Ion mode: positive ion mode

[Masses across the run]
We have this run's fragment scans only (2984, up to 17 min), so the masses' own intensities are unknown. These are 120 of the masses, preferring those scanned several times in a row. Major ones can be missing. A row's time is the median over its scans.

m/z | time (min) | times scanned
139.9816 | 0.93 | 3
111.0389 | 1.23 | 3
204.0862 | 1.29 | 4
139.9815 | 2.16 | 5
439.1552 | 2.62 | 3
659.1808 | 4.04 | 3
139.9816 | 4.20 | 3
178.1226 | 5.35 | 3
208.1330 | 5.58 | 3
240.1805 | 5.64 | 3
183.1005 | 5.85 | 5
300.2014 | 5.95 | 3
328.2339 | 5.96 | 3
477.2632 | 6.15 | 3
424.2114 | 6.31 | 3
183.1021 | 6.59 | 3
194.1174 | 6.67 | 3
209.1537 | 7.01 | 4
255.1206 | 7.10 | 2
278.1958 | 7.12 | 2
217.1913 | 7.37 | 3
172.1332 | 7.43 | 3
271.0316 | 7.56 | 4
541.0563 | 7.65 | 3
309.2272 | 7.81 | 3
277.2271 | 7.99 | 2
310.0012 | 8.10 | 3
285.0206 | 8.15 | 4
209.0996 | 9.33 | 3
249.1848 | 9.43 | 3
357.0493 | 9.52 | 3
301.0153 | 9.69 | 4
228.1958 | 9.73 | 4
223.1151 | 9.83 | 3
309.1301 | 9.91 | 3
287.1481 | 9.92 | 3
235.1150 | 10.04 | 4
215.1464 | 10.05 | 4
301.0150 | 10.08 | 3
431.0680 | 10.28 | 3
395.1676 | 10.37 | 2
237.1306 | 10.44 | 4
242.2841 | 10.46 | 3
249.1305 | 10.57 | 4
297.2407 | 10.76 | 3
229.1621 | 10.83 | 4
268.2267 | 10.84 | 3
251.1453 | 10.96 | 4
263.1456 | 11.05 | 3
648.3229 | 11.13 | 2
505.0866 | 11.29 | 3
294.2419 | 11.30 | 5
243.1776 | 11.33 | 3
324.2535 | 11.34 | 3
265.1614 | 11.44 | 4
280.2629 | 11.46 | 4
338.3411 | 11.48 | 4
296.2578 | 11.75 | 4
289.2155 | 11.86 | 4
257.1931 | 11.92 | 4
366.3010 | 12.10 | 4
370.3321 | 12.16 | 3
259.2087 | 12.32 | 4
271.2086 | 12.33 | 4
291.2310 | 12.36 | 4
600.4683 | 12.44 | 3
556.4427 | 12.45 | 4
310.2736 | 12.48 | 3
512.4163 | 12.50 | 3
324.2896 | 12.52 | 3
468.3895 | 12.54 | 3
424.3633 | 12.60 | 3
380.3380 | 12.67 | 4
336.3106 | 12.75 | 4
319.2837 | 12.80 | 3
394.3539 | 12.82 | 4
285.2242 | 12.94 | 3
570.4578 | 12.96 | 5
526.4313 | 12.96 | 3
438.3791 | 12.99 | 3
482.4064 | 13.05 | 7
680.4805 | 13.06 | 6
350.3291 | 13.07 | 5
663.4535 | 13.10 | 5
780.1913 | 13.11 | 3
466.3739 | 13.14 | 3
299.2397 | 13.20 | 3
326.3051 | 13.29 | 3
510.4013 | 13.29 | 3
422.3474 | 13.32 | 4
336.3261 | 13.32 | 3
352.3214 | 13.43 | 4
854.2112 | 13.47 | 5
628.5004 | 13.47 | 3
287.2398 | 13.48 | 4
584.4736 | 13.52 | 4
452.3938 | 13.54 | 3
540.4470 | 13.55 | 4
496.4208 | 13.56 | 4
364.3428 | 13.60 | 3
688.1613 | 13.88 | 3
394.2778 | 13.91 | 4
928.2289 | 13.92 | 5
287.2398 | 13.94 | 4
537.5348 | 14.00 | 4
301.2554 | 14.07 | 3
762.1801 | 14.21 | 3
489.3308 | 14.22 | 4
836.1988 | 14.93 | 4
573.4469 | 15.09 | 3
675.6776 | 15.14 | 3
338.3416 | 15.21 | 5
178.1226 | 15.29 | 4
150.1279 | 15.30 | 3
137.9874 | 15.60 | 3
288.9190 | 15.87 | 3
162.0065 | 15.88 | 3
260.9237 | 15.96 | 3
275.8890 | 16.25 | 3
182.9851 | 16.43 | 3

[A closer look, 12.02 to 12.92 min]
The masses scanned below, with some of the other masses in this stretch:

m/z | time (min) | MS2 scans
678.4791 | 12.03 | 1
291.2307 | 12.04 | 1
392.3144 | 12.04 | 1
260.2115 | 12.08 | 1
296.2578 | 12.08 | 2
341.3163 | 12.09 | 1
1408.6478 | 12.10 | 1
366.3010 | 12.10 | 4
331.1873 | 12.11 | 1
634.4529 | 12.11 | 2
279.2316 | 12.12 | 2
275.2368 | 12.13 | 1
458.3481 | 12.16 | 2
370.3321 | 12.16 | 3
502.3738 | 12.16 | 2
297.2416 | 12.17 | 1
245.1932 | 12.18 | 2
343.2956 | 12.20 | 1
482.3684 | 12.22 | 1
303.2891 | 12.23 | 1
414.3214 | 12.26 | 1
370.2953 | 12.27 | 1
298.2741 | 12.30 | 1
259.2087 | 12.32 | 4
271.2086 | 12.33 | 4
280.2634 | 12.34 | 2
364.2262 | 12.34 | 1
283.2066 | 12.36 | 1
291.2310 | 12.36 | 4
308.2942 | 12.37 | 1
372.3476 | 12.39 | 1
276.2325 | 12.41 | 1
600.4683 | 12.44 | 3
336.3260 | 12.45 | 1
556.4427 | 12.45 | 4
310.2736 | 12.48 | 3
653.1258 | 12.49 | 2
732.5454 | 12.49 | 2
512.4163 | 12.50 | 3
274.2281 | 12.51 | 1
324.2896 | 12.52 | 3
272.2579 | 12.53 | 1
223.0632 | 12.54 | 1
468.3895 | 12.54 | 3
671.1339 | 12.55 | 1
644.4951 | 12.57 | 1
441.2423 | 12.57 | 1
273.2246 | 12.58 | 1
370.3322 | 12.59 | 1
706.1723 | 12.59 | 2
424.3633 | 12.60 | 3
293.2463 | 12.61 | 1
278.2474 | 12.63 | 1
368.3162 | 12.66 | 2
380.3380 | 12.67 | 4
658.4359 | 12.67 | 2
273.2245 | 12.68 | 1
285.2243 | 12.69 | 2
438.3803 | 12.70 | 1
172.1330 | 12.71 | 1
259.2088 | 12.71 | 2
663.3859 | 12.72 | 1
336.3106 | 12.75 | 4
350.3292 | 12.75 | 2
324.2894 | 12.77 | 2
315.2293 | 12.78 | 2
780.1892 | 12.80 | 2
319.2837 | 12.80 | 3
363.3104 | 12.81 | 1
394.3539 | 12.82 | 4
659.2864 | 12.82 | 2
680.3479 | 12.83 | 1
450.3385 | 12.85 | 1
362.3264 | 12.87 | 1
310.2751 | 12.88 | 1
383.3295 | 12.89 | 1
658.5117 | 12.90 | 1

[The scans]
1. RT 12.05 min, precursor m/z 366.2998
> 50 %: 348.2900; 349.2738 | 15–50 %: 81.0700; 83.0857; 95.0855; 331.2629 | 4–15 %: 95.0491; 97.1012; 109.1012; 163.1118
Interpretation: Composition C22H40NO3+; not identified further. Estimated probability 0.99.
Peak assignments: m/z 81.0700 C6H9+; m/z 83.0857 C6H11+; m/z 95.0491 C6H7O+; m/z 95.0855 C7H11+; m/z 97.1012 C7H13+; m/z 109.1012 C8H13+; m/z 163.1118 C11H15O+; m/z 331.2629 C22H35O2+; m/z 348.2900 C22H38NO2+; m/z 349.2738 C22H37O3+

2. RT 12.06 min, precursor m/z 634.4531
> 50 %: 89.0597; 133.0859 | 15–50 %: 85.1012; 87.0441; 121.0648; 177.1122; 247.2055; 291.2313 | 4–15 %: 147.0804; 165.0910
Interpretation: C33H60O10, seen as [M+NH4]+. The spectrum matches Nonoxynol-9, C(CCCC)CCCCc1ccc(OCCOCCOCCOCCOCCOCCOCCOCCOCCO)cc1 (MSI level 2).
Peak assignments: m/z 85.1012 C6H13+; m/z 87.0441 C4H7O2+; m/z 89.0597 C4H9O2+; m/z 121.0648 C8H9O+; m/z 133.0859 C6H13O3+; m/z 147.0804 C10H11O+; m/z 165.0910 C10H13O2+; m/z 177.1122 C8H17O4+; m/z 247.2055 C17H27O+; m/z 291.2313 C19H31O2+

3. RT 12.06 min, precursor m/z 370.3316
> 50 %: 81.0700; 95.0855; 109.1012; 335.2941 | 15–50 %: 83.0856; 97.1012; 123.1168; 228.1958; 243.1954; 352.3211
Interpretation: Composition C22H44NO3+; not identified further. Estimated probability 0.99.
Peak assignments: m/z 81.0700 C6H9+; m/z 83.0856 C6H11+; m/z 95.0855 C7H11+; m/z 97.1012 C7H13+; m/z 109.1012 C8H13+; m/z 123.1168 C9H15+; m/z 228.1958 C13H26NO2+; m/z 243.1954 C14H27O3+; m/z 335.2941 C22H39O2+; m/z 352.3211 C22H42NO2+

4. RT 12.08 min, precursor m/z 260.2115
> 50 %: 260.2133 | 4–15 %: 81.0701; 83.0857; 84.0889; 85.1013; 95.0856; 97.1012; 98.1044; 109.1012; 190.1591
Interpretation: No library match. Tentative formulas, best first: C16H26N3+, score 0.60. If C16H26N3+: fragment formulas: 190.1591 C13H20N+, 109.1012 C8H13+, 97.1012 C7H13+, 95.0856 C7H11+, 85.1013 C6H13+, 83.0857 C6H11+, 81.0701 C6H9+.

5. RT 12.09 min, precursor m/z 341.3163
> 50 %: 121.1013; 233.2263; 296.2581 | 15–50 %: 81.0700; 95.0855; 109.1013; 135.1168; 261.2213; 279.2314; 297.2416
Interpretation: Best ion formula, uncertain: C20H41N2O2+. This ion alone may not settle the call. Estimated probability 0.81.
Peak assignments: m/z 81.0700 C6H9+; m/z 95.0855 C7H11+; m/z 109.1013 C8H13+; m/z 121.1013 C9H13+; m/z 135.1168 C10H15+; m/z 233.2263 C17H29+; m/z 296.2581 C18H34NO2+

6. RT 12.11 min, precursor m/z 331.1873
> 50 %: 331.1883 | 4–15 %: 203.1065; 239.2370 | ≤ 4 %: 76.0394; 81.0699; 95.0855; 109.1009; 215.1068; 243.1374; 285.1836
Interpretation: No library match. Formula: undetermined. Small ions: 109.1009 C8H13+, 95.0855 C7H11+, 81.0699 C6H9+, 76.0394 C2H6NO2+.

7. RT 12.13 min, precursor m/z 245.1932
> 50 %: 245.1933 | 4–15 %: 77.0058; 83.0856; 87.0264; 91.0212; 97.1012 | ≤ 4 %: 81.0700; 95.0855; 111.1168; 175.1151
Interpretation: C14H29OS+; most likely C14H28OS as [M+H]+. No structure assigned. Estimated probability 0.90.
Peak assignments: m/z 77.0058 C2H5OS+; m/z 81.0700 C6H9+; m/z 83.0856 C6H11+; m/z 87.0264 C4H7S+; m/z 91.0212 C3H7OS+; m/z 95.0855 C7H11+; m/z 97.1012 C7H13+; m/z 111.1168 C8H15+; m/z 175.1151 C9H19OS+; m/z 245.1933 precursor

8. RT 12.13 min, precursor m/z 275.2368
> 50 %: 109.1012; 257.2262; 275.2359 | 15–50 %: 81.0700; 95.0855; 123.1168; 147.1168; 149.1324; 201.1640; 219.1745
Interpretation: Composition C19H31O+; not identified further. Estimated probability 1.00.
Peak assignments: m/z 81.0700 C6H9+; m/z 95.0855 C7H11+; m/z 109.1012 C8H13+; m/z 123.1168 C9H15+; m/z 147.1168 C11H15+; m/z 149.1324 C11H17+; m/z 201.1640 C15H21+; m/z 219.1745 C15H23O+; m/z 257.2262 C19H29+; m/z 275.2359 precursor

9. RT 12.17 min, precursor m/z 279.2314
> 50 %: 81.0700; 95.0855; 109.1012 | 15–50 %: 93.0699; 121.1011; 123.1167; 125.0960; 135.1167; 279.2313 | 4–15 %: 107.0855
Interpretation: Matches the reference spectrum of FA 18:3: C18H30O2, ion [M+H]+.
Peak assignments: m/z 81.0700 C6H9+; m/z 93.0699 C7H9+; m/z 95.0855 C7H11+; m/z 107.0855 C8H11+; m/z 109.1012 C8H13+; m/z 121.1011 C9H13+; m/z 123.1167 C9H15+; m/z 135.1167 C10H15+; m/z 279.2313 precursor

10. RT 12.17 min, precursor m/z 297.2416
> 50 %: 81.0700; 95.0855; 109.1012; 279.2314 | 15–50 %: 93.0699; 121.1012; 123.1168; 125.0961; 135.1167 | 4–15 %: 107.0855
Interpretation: Composition C18H33O3+; not identified further. Estimated probability 1.00.
Peak assignments: m/z 81.0700 C6H9+; m/z 93.0699 C7H9+; m/z 95.0855 C7H11+; m/z 107.0855 C8H11+; m/z 109.1012 C8H13+; m/z 121.1012 C9H13+; m/z 123.1168 C9H15+; m/z 125.0961 C8H13O+; m/z 135.1167 C10H15+; m/z 279.2314 C18H31O2+

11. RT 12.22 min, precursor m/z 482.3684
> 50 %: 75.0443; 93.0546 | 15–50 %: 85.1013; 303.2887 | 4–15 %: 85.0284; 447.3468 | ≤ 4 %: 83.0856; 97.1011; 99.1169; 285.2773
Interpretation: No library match. Tentative formulas, best first: C24H52NO8+, score 0.85. If right, neutral C24H48O8, [M+NH4]+. If C24H52NO8+: fragments: 303.2887 C18H39O3+, 93.0546 C3H9O3+, 85.1013 C6H13+, 85.0284 C4H5O2+, 75.0443 C3H7O2+.

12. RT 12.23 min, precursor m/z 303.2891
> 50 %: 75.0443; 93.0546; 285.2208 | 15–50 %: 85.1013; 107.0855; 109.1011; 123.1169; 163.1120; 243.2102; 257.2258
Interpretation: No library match. Formula: undetermined. Small ions: 93.0546 C3H9O3+, 85.1013 C6H13+, 75.0443 C3H7O2+.

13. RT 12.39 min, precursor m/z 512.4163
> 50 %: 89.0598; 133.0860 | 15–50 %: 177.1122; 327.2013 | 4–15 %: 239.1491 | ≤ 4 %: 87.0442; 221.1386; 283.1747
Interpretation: C26H58NO8+; most likely C26H54O8 as [M+NH4]+. No structure assigned. Estimated probability 0.96.
Peak assignments: m/z 89.0598 C4H9O2+; m/z 133.0860 C6H13O3+; m/z 177.1122 C8H17O4+; m/z 239.1491 C10H23O6+; m/z 327.2013 C14H31O8+

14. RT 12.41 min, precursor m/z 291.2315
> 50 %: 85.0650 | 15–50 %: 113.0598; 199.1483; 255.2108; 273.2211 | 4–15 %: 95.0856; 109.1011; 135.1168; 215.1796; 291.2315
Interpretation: C19H31O2+; most likely C19H30O2 as [M+H]+. No structure assigned. Estimated probability 0.76.
Peak assignments: m/z 85.0650 C5H9O+; m/z 95.0856 C7H11+; m/z 109.1011 C8H13+; m/z 113.0598 C6H9O2+; m/z 135.1168 C10H15+; m/z 215.1796 C16H23+; m/z 255.2108 C19H27+; m/z 273.2211 C19H29O+; m/z 291.2315 precursor

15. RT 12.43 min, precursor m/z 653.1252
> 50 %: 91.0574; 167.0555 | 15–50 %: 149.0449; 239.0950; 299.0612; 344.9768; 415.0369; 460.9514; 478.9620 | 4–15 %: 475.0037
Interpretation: Reads as siloxane background ion. Estimated probability 0.95.

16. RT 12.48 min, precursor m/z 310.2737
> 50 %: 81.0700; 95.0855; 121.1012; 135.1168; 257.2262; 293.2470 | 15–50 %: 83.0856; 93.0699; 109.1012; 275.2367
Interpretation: Composition C19H36NO2+; not identified further. Estimated probability 0.93.
Peak assignments: m/z 81.0700 C6H9+; m/z 83.0856 C6H11+; m/z 93.0699 C7H9+; m/z 95.0855 C7H11+; m/z 109.1012 C8H13+; m/z 121.1012 C9H13+; m/z 135.1168 C10H15+; m/z 257.2262 C19H29+; m/z 275.2367 C19H31O+; m/z 293.2470 C19H33O2+

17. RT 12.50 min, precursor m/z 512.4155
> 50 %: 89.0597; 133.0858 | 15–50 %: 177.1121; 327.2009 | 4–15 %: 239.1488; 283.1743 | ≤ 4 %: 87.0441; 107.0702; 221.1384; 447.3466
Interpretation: C26H58NO8+; most likely C26H54O8 as [M+NH4]+. No structure assigned. Estimated probability 0.96.
Peak assignments: m/z 89.0597 C4H9O2+; m/z 133.0858 C6H13O3+; m/z 177.1121 C8H17O4+; m/z 239.1488 C10H23O6+; m/z 283.1743 C12H27O7+; m/z 327.2009 C14H31O8+

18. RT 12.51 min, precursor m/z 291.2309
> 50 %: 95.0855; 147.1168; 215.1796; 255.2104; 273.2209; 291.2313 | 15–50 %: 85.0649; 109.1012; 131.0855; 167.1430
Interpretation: Composition C19H31O2+; not identified further. Estimated probability 1.00.
Peak assignments: m/z 85.0649 C5H9O+; m/z 95.0855 C7H11+; m/z 109.1012 C8H13+; m/z 131.0855 C10H11+; m/z 147.1168 C11H15+; m/z 167.1430 C11H19O+; m/z 215.1796 C16H23+; m/z 255.2104 C19H27+; m/z 273.2209 C19H29O+; m/z 291.2313 precursor

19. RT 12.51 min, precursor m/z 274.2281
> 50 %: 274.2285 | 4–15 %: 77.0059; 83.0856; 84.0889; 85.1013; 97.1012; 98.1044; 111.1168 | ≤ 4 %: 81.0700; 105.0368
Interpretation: C16H33OS+; most likely C16H32OS as [M+H]+. No structure assigned. The selected precursor is its M+1 isotope peak. Estimated probability 0.74.

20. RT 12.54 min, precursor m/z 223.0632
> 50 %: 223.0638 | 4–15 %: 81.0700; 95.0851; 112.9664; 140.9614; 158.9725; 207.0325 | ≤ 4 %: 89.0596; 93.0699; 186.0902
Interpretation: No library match. Formula: undetermined. Small ions: 95.0851 C7H11+, 93.0699 C7H9+, 89.0596 C4H9O2+, 81.0700 C6H9+.

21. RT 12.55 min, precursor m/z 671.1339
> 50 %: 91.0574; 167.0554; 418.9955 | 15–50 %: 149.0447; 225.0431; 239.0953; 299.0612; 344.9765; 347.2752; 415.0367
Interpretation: Reads as siloxane background ion. Estimated probability 0.95.

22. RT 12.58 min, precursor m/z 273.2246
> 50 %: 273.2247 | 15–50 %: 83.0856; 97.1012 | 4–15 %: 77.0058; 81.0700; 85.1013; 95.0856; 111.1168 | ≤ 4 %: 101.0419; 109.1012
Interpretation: C16H33OS+; most likely C16H32OS as [M+H]+. No structure assigned. Estimated probability 0.90.
Peak assignments: m/z 77.0058 C2H5OS+; m/z 81.0700 C6H9+; m/z 83.0856 C6H11+; m/z 85.1013 C6H13+; m/z 95.0856 C7H11+; m/z 97.1012 C7H13+; m/z 101.0419 C5H9S+; m/z 109.1012 C8H13+; m/z 111.1168 C8H15+; m/z 273.2247 precursor

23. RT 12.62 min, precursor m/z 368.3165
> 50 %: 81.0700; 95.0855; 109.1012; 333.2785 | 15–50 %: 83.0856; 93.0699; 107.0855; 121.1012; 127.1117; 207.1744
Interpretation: C22H42NO3+; most likely C22H41NO3 as [M+H]+. No structure assigned. Estimated probability 0.74.
Peak assignments: m/z 81.0700 C6H9+; m/z 83.0856 C6H11+; m/z 93.0699 C7H9+; m/z 95.0855 C7H11+; m/z 107.0855 C8H11+; m/z 109.1012 C8H13+; m/z 121.1012 C9H13+; m/z 127.1117 C8H15O+; m/z 207.1744 C14H23O+; m/z 333.2785 C22H37O2+

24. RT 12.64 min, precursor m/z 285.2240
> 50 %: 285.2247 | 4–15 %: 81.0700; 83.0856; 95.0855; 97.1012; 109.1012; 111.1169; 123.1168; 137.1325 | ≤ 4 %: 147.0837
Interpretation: C17H33OS+; most likely C17H32OS as [M+H]+. No structure assigned. Estimated probability 0.91.
Peak assignments: m/z 81.0700 C6H9+; m/z 83.0856 C6H11+; m/z 95.0855 C7H11+; m/z 97.1012 C7H13+; m/z 109.1012 C8H13+; m/z 111.1169 C8H15+; m/z 123.1168 C9H15+; m/z 137.1325 C10H17+; m/z 147.0837 C7H15OS+; m/z 285.2247 precursor

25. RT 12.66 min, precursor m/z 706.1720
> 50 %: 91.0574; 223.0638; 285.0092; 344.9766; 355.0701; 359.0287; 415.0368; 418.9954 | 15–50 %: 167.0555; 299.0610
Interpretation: Reads as siloxane background ion. Estimated probability 0.95.

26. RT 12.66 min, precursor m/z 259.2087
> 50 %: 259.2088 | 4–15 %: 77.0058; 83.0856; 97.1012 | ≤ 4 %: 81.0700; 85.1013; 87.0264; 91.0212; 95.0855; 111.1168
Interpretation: C15H31OS+; most likely C15H30OS as [M+H]+. No structure assigned. Estimated probability 0.92.
Peak assignments: m/z 77.0058 C2H5OS+; m/z 81.0700 C6H9+; m/z 83.0856 C6H11+; m/z 85.1013 C6H13+; m/z 87.0264 C4H7S+; m/z 91.0212 C3H7OS+; m/z 95.0855 C7H11+; m/z 97.1012 C7H13+; m/z 111.1168 C8H15+; m/z 259.2088 precursor

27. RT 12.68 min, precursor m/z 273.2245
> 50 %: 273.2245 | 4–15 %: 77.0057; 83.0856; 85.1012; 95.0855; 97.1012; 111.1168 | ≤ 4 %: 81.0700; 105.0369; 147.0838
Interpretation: C16H33OS+; most likely C16H32OS as [M+H]+. No structure assigned. Estimated probability 0.90.
Peak assignments: m/z 77.0057 C2H5OS+; m/z 81.0700 C6H9+; m/z 83.0856 C6H11+; m/z 85.1012 C6H13+; m/z 95.0855 C7H11+; m/z 97.1012 C7H13+; m/z 105.0369 C4H9OS+; m/z 111.1168 C8H15+; m/z 147.0838 C7H15OS+; m/z 273.2245 precursor

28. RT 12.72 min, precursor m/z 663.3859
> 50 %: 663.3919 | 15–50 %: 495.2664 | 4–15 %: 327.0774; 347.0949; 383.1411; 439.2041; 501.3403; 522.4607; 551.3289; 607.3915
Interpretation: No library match. Formula: undetermined.

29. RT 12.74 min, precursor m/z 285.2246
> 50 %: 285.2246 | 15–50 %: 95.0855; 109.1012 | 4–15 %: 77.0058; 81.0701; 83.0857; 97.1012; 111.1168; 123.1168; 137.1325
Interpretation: C17H33OS+; most likely C17H32OS as [M+H]+. No structure assigned. Estimated probability 0.91.
Peak assignments: m/z 77.0058 C2H5OS+; m/z 81.0701 C6H9+; m/z 83.0857 C6H11+; m/z 95.0855 C7H11+; m/z 97.1012 C7H13+; m/z 109.1012 C8H13+; m/z 111.1168 C8H15+; m/z 123.1168 C9H15+; m/z 137.1325 C10H17+; m/z 285.2246 precursor

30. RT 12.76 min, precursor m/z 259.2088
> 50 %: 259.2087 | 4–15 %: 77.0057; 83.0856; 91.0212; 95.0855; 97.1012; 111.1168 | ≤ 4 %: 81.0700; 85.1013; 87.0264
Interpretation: C15H31OS+; most likely C15H30OS as [M+H]+. No structure assigned. Estimated probability 0.91.
Peak assignments: m/z 77.0057 C2H5OS+; m/z 81.0700 C6H9+; m/z 83.0856 C6H11+; m/z 85.1013 C6H13+; m/z 87.0264 C4H7S+; m/z 91.0212 C3H7OS+; m/z 95.0855 C7H11+; m/z 97.1012 C7H13+; m/z 111.1168 C8H15+; m/z 259.2087 precursor

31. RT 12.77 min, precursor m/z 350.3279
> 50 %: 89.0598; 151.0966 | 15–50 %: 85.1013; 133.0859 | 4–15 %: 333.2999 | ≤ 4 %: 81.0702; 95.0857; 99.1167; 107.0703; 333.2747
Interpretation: C19H44NO4+; most likely C19H40O4 as [M+NH4]+. No structure assigned. Estimated probability 0.92.
Peak assignments: m/z 85.1013 C6H13+; m/z 151.0966 C6H15O4+; m/z 333.2999 C19H41O4+
Candidates for C19H40O4 [M+NH4]+, with the chance of each: 2-[2-(2-tridecoxyethoxy)ethoxy]ethanol, CCCCCCCCCCCCCOCCOCCOCCO: 0.50; 2-[2-(2-tridecan-2-yloxyethoxy)ethoxy]ethanol, CCCCCCCCCCCC(C)OCCOCCOCCO: 0.09; other: 0.41

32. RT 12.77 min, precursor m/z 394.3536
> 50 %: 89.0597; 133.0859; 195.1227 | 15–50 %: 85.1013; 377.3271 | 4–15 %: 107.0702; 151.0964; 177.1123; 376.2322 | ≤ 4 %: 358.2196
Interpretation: C21H48NO5+; most likely C21H44O5 as [M+NH4]+. No structure assigned. Estimated probability 0.96.
Peak assignments: m/z 85.1013 C6H13+; m/z 107.0702 C4H11O3+; m/z 151.0964 C6H15O4+; m/z 195.1227 C8H19O5+; m/z 377.3271 C21H45O5+
Candidates for C21H44O5 [M+NH4]+, with the chance of each: 2-[2-[2-(2-tridecoxyethoxy)ethoxy]ethoxy]ethanol, CCCCCCCCCCCCCOCCOCCOCCOCCO: 0.13; 2-[2-[2-(2-tridecan-7-yloxyethoxy)ethoxy]ethoxy]ethanol, CCCCCCC(CCCCCC)OCCOCCOCCOCCO: 0.06; CCCCCCCCCCCC(C)OCCOCCOCCOCCO (in silico): 0.04; other: 0.77

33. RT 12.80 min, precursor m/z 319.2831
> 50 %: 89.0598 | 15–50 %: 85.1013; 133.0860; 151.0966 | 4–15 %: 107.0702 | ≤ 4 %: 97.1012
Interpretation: [M+H]+ of Triethylene Glycol Monododecyl Ether (C18H38O4); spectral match. CCCCCCCCCCCCOCCOCCOCCO Chain isomers are possible.
Peak assignments: m/z 85.1013 C6H13+; m/z 97.1012 C7H13+; m/z 107.0702 C4H11O3+; m/z 151.0966 C6H15O4+

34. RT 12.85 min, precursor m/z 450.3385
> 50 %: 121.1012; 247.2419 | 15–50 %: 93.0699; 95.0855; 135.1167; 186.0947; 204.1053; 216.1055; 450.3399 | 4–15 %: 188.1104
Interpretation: Best ion formula, uncertain: C27H48NO2S+. Estimated probability 0.63.
Peak assignments: m/z 93.0699 C7H9+; m/z 95.0855 C7H11+; m/z 121.1012 C9H13+; m/z 135.1167 C10H15+; m/z 186.0947 C9H16NOS+; m/z 188.1104 C9H18NOS+; m/z 204.1053 C9H18NO2S+; m/z 216.1055 C10H18NO2S+; m/z 247.2419 C18H31+; m/z 450.3399 precursor

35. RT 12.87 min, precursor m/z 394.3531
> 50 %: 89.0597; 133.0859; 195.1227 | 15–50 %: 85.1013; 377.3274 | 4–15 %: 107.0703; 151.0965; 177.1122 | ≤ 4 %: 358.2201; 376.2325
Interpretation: C21H48NO5+; most likely C21H44O5 as [M+NH4]+. No structure assigned. Estimated probability 0.96.
Peak assignments: m/z 85.1013 C6H13+; m/z 107.0703 C4H11O3+; m/z 151.0965 C6H15O4+; m/z 195.1227 C8H19O5+; m/z 377.3274 C21H45O5+
Candidates for C21H44O5 [M+NH4]+, with the chance of each: 2-[2-[2-(2-tridecoxyethoxy)ethoxy]ethoxy]ethanol, CCCCCCCCCCCCCOCCOCCOCCOCCO: 0.13; 2-[2-[2-(2-tridecan-7-yloxyethoxy)ethoxy]ethoxy]ethanol, CCCCCCC(CCCCCC)OCCOCCOCCOCCO: 0.06; CCCCCCCCCCCC(C)OCCOCCOCCOCCO (in silico): 0.04; other: 0.77

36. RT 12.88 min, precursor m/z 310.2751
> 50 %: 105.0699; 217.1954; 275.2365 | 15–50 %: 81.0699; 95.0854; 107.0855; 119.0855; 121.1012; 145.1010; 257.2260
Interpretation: Composition C19H36NO2+; not identified further. Estimated probability 0.93.
Peak assignments: m/z 81.0699 C6H9+; m/z 95.0854 C7H11+; m/z 105.0699 C8H9+; m/z 107.0855 C8H11+; m/z 119.0855 C9H11+; m/z 121.1012 C9H13+; m/z 145.1010 C11H13+; m/z 217.1954 C16H25+; m/z 257.2260 C19H29+; m/z 275.2365 C19H31O+

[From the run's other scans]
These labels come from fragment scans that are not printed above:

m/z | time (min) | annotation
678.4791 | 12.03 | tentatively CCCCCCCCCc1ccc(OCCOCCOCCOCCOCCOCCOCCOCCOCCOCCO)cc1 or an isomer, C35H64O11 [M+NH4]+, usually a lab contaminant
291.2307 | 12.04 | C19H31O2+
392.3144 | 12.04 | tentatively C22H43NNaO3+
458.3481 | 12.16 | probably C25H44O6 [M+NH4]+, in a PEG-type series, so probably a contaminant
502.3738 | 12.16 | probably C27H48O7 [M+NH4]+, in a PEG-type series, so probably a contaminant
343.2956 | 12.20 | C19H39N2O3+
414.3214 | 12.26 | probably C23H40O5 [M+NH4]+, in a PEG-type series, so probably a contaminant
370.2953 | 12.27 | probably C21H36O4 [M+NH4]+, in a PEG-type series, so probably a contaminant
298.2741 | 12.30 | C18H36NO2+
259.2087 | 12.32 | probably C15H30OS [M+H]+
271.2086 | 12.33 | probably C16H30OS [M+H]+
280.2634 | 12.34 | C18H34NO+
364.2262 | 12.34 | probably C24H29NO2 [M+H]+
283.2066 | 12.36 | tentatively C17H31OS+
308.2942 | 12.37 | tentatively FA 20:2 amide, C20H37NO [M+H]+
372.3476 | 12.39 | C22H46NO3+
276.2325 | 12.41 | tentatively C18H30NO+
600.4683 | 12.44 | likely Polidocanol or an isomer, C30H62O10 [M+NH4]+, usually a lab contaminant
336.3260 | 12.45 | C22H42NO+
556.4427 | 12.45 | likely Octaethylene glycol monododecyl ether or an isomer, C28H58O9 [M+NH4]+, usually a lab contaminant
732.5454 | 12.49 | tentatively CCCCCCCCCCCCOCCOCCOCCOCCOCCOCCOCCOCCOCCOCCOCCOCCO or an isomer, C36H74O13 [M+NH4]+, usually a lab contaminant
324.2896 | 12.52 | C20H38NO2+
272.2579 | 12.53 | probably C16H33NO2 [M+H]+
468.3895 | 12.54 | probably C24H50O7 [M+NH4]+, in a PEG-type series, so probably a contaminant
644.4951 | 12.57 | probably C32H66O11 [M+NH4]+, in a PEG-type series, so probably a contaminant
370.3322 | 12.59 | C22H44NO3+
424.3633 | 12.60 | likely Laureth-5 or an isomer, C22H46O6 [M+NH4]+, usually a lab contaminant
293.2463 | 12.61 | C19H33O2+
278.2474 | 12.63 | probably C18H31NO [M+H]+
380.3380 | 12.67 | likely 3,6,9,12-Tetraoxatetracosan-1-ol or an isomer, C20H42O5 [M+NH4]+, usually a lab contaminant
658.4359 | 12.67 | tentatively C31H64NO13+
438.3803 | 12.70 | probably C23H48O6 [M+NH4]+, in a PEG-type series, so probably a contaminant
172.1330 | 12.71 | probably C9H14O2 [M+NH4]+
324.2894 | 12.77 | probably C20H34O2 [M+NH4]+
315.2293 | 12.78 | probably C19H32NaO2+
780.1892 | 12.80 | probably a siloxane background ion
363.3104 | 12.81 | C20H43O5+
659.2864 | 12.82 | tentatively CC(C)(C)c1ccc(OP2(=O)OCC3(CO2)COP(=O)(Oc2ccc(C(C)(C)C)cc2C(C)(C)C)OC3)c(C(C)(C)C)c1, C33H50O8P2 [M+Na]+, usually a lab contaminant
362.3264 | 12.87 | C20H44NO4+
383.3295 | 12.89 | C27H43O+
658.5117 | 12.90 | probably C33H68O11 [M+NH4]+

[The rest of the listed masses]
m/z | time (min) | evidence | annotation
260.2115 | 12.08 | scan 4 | unassigned
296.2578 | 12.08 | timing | probably [M+NH4]+ of the molecule that gives 279.2316 (putatively FA 18:3)
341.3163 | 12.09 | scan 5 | tentatively C20H41N2O2+
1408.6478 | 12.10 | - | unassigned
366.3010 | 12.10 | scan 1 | C22H40NO3+
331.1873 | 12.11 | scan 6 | unassigned
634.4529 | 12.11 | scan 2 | putatively Nonoxynol-9, C33H60O10 [M+NH4]+, usually a lab contaminant
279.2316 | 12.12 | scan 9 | putatively FA 18:3, C18H30O2 [M+H]+
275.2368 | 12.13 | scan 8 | C19H31O+
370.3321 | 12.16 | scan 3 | C22H44NO3+
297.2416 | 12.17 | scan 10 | C18H33O3+
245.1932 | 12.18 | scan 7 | probably C14H28OS [M+H]+
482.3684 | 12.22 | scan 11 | unassigned
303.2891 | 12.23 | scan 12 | unassigned
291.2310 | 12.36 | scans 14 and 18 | probably C19H30O2 [M+H]+
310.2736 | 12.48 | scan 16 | C19H36NO2+
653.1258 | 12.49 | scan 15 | probably a siloxane background ion
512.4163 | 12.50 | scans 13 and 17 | probably C26H54O8 [M+NH4]+, in a PEG-type series, so probably a contaminant
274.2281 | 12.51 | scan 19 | perhaps an isotope peak of C16H33OS+
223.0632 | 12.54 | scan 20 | unassigned
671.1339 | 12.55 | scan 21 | probably a siloxane background ion
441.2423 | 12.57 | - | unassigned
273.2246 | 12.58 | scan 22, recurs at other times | probably C16H32OS [M+H]+ (perhaps background, or a peak's tail)
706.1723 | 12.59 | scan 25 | probably a siloxane background ion
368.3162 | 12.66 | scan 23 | probably C22H41NO3 [M+H]+
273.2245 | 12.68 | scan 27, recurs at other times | probably C16H32OS [M+H]+ (perhaps background, or a peak's tail)
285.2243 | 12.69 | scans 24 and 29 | probably C17H32OS [M+H]+
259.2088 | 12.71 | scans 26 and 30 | probably C15H30OS [M+H]+
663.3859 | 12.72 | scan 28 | unassigned
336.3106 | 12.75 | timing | probably [M+NH4]+ of the molecule that gives 319.2837 (putatively Triethylene Glycol Monododecyl Ether or an isomer), usually a lab contaminant
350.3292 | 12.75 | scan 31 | probably C19H40O4 [M+NH4]+, in a PEG-type series, so probably a contaminant
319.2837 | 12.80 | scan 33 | putatively Triethylene Glycol Monododecyl Ether or an isomer, C18H38O4 [M+H]+, usually a lab contaminant
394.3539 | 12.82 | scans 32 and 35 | probably C21H44O5 [M+NH4]+, in a PEG-type series, so probably a contaminant
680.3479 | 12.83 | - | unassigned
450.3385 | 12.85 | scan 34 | tentatively C27H48NO2S+
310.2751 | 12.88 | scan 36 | C19H36NO2+

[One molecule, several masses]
- At 12.12 min, 2 masses probably come from one molecule, putatively FA 18:3 (C18H30O2): 279.2316 [M+H]+ and 296.2578 [M+NH4]+.
- At 12.80 min, 2 masses probably come from one molecule, putatively Triethylene Glycol Monododecyl Ether or an isomer (C18H38O4), usually a lab contaminant: 319.2837 [M+H]+ and 336.3106 [M+NH4]+.